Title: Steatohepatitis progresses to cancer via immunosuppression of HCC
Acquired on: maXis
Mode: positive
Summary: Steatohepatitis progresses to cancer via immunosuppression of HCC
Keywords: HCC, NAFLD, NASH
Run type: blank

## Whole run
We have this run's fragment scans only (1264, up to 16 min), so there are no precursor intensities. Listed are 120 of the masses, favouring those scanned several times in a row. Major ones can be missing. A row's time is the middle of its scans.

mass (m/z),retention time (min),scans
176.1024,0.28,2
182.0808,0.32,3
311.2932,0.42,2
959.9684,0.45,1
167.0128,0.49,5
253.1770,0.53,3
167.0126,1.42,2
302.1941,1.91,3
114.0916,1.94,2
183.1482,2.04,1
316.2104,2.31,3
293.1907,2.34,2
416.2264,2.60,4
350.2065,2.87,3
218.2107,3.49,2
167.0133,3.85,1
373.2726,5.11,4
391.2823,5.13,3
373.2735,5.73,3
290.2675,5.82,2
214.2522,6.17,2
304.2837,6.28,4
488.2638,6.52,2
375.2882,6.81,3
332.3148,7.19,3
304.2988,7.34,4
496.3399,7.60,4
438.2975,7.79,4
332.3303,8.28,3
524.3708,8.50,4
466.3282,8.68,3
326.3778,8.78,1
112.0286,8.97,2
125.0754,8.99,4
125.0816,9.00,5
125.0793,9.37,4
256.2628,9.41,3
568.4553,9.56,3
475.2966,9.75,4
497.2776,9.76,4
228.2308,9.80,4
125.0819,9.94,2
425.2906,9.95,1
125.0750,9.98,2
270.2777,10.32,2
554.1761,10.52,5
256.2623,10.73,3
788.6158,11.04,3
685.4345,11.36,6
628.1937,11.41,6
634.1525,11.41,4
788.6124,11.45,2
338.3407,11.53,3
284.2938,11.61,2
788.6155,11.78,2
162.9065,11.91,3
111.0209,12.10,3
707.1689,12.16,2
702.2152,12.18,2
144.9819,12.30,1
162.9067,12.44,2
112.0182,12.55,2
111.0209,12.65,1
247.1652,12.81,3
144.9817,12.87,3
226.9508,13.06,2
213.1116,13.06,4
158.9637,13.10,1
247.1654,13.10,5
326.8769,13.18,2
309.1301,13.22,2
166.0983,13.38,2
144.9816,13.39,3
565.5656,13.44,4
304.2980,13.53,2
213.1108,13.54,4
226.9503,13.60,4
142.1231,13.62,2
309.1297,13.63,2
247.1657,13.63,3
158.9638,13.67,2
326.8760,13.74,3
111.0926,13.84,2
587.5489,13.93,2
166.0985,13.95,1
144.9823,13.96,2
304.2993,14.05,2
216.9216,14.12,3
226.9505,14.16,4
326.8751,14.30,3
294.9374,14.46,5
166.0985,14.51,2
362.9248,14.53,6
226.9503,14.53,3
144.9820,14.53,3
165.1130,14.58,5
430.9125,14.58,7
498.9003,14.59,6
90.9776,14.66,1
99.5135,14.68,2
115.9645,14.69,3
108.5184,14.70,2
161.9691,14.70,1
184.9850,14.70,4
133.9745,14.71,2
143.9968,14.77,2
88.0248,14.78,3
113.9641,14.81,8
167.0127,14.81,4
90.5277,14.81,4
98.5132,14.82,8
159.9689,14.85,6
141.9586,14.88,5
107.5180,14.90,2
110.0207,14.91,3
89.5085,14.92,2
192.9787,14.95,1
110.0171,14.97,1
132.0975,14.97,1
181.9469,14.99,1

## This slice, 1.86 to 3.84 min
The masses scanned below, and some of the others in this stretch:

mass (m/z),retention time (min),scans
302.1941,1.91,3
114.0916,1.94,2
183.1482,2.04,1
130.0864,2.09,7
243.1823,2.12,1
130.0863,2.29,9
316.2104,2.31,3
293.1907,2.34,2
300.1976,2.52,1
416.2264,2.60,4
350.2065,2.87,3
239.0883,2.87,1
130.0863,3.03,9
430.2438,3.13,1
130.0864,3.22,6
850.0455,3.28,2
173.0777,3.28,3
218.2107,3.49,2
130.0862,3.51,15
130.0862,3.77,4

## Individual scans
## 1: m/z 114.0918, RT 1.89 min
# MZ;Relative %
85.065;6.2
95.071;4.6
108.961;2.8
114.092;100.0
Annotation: Likely formula C6H11NO ([M+H]+, ion C6H12NO+).
Peak assignments: 114.092 precursor | 85.065 C5H9O+ (CH3N lost)

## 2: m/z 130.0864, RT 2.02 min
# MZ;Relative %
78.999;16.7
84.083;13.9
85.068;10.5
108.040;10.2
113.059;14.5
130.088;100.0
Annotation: The ion is C6H12NO2+.

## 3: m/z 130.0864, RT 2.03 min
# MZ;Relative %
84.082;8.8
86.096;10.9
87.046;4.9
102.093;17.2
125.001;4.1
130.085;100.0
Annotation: Likely formula C6H11NO2 ([M+H]+, ion C6H12NO2+).

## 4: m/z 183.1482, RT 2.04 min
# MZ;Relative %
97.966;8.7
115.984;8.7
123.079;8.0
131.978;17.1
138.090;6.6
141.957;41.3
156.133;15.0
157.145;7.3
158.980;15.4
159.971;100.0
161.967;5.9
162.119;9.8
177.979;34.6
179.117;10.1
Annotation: Likely inorganic or metal-containing ion.

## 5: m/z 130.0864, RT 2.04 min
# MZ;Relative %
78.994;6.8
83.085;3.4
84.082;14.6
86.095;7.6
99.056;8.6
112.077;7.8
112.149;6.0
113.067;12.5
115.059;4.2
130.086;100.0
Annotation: The ion is C6H12NO2+.

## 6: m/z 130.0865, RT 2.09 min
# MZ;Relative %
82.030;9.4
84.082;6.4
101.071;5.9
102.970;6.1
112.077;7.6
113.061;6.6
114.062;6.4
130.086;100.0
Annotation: Likely formula C6H11NO2 ([M+H]+, ion C6H12NO2+).
Possible structures for C6H11NO2 [M+H]+ (probability): Nipecotic acid, O=C(O)C1CCCNC1 27% | 3-formylpentanamide, CCC(C=O)CC(N)=O 5% | N-ethenyl-2-hydroxy-2-methylpropanamide, C=CNC(=O)C(C)(C)O 5% | none of these 63%
Peak assignments: 130.086 precursor | 113.061 C6H9O2+ (NH3 lost) | 112.077 C6H10NO+ (H2O lost) | 84.082 C5H10N+ (CH2O2 lost) | 82.030 C4H4NO+

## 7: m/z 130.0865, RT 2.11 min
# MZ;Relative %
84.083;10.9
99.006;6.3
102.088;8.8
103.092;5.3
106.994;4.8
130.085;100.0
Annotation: The ion is C6H12NO2+.

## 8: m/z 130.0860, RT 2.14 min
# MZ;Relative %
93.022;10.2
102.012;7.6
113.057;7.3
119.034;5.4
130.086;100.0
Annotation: Tentative composition C6H12NO2+.

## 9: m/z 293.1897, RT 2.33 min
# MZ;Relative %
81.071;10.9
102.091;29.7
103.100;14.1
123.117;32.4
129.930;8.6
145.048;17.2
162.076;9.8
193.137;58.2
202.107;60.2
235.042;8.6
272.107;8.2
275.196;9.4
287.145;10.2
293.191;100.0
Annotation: By mass alone: 123.117 C9H15+, 81.071 C6H9+. No confident formula. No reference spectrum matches.

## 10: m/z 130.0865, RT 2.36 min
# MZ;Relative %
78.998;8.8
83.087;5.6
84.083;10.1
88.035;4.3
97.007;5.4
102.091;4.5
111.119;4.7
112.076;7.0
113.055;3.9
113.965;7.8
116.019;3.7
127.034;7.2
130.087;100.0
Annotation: The ion is C6H12NO2+.

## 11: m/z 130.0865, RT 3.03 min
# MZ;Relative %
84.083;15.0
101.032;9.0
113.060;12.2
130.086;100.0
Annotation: The ion is C6H12NO2+.

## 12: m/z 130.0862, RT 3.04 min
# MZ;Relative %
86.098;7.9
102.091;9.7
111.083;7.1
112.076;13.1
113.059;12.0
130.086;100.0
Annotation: The ion is C6H12NO2+.
Peak assignments: 130.086 precursor | 113.059 C6H9O2+ (NH3 lost) | 112.076 C6H10NO+ (H2O lost) | 102.091 C5H12NO+ (CO lost) | 86.098 C5H12N+ (CO2 lost)

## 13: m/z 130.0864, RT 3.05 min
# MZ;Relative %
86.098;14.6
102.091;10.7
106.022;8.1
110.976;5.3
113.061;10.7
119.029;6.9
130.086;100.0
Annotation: The ion is C6H12NO2+.

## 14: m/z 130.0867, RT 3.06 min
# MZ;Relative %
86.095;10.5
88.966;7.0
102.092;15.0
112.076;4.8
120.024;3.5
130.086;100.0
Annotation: Likely formula C6H11NO2 ([M+H]+, ion C6H12NO2+).
Possible structures for C6H11NO2 [M+H]+ (probability): 3-ethyl-3-hydroxypyrrolidin-2-one, CCC1(O)CCNC1=O 5% | N-[(3S)-2-oxopentan-3-yl]formamide, CCC(NC=O)C(C)=O 4% | N-(2-oxopentyl)formamide, CCCC(=O)CNC=O 4% | none of these 87%
Peak assignments: 130.086 precursor | 112.076 C6H10NO+ (H2O lost) | 102.092 C5H12NO+ (CO lost) | 86.095 C5H12N+ (CO2 lost)

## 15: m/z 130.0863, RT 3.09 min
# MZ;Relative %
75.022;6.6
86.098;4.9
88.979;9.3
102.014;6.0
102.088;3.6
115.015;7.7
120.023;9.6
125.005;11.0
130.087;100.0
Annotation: Tentative composition C6H12NO2+.

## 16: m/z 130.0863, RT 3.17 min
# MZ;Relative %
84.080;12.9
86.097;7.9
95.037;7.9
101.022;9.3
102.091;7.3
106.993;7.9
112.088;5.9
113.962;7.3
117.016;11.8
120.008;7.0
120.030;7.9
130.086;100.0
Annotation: Likely formula C6H11NO2 ([M+H]+, ion C6H12NO2+).

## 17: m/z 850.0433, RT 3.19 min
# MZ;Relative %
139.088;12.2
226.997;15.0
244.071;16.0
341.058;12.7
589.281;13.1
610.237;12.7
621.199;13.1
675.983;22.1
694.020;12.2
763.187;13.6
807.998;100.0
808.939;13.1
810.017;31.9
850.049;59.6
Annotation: Losses from the precursor: C3H6 to 807.998. By mass alone: 139.088 C7H11N2O+. No confident formula. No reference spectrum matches.

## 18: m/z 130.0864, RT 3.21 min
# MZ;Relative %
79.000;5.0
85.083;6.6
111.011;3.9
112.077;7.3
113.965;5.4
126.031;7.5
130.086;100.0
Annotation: Likely formula C6H11NO2 ([M+H]+, ion C6H12NO2+).

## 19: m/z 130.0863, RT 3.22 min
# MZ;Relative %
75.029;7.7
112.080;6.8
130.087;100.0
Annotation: The ion is C6H12NO2+. This scan alone may not settle the call.

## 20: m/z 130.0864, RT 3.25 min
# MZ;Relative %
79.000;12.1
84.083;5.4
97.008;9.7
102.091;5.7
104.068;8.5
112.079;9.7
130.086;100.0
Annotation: Likely formula C6H11NO2 ([M+H]+, ion C6H12NO2+).

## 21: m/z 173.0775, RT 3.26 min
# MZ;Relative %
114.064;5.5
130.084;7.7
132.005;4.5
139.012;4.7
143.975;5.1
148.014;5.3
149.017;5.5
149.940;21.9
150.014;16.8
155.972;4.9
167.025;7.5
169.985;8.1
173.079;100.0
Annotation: By mass alone: 114.064 C4H8N3O+. No confident formula. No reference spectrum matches.

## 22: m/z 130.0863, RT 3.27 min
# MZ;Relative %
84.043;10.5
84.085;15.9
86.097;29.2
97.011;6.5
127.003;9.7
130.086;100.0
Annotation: Likely formula C6H11NO2 ([M+H]+, ion C6H12NO2+).
Possible structures for C6H11NO2 [M+H]+ (probability): cycloleucine, NC1(C(=O)O)CCCC1 26% | none of these 74%
Peak assignments: 130.086 precursor | 86.097 C5H12N+ (CO2 lost) | 84.043 C4H6NO+ (C2H6O lost)

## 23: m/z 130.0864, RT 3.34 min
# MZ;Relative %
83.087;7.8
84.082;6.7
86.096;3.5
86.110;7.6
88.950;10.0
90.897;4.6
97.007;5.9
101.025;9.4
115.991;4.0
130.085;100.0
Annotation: Tentative composition C6H12NO2+.

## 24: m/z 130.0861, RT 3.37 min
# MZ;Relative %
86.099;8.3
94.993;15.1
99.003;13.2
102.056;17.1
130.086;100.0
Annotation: Likely formula C6H11NO2 ([M+H]+, ion C6H12NO2+).

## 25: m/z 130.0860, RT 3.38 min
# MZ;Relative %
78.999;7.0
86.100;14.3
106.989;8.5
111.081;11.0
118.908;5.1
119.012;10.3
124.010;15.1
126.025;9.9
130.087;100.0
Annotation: Tentative composition C6H12NO2+.

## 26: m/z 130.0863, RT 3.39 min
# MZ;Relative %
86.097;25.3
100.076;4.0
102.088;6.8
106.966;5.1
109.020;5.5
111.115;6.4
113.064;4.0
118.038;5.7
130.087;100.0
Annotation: The ion is C6H12NO2+.

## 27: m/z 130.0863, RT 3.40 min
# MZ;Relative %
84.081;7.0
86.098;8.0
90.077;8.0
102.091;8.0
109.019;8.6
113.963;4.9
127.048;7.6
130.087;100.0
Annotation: Likely formula C6H11NO2 ([M+H]+, ion C6H12NO2+).

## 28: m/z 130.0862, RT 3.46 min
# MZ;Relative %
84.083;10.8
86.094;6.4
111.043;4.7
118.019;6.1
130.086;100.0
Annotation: The ion is C6H12NO2+.

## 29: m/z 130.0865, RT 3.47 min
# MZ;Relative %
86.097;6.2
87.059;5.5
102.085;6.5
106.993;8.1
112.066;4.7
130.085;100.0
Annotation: The ion is C6H12NO2+.

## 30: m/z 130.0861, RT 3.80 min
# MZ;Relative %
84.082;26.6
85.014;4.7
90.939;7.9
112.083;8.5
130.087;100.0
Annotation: Likely formula C6H11NO2 ([M+H]+, ion C6H12NO2+). Class: Carboxylic acids and derivatives.
Possible structures for C6H11NO2 [M+H]+ (probability): N-Methyl-L-proline, CN1CCCC1C(=O)O 18% | none of these 82%
Peak assignments: 130.087 precursor | 84.082 C5H10N+ (CH2O2 lost)

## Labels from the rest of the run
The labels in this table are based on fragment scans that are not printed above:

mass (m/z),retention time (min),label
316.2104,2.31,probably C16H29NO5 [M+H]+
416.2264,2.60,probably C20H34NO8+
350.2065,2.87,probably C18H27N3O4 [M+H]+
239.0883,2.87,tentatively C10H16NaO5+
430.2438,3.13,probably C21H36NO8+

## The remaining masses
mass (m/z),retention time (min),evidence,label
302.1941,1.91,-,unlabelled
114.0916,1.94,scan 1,probably C6H11NO [M+H]+
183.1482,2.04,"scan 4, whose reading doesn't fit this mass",unlabelled
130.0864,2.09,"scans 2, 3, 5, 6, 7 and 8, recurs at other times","probably C6H11NO2 [M+H]+ (perhaps background, or a peak's tail)"
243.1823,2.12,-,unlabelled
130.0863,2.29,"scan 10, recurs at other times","probably C6H12NO2+ (perhaps background, or a peak's tail)"
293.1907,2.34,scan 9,unlabelled
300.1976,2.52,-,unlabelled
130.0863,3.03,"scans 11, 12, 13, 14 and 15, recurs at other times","probably C6H11NO2 [M+H]+ (perhaps background, or a peak's tail)"
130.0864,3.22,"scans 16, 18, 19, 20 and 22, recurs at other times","probably C6H11NO2 [M+H]+ (perhaps background, or a peak's tail)"
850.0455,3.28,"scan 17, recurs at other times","unlabelled (perhaps background, or a peak's tail)"
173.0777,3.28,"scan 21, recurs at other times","unlabelled (perhaps background, or a peak's tail)"
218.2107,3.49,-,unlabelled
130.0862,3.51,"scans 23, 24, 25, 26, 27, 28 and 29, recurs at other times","probably C6H11NO2 [M+H]+ (perhaps background, or a peak's tail)"
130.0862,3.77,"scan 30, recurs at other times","probably C6H11NO2 [M+H]+ (perhaps background, or a peak's tail)"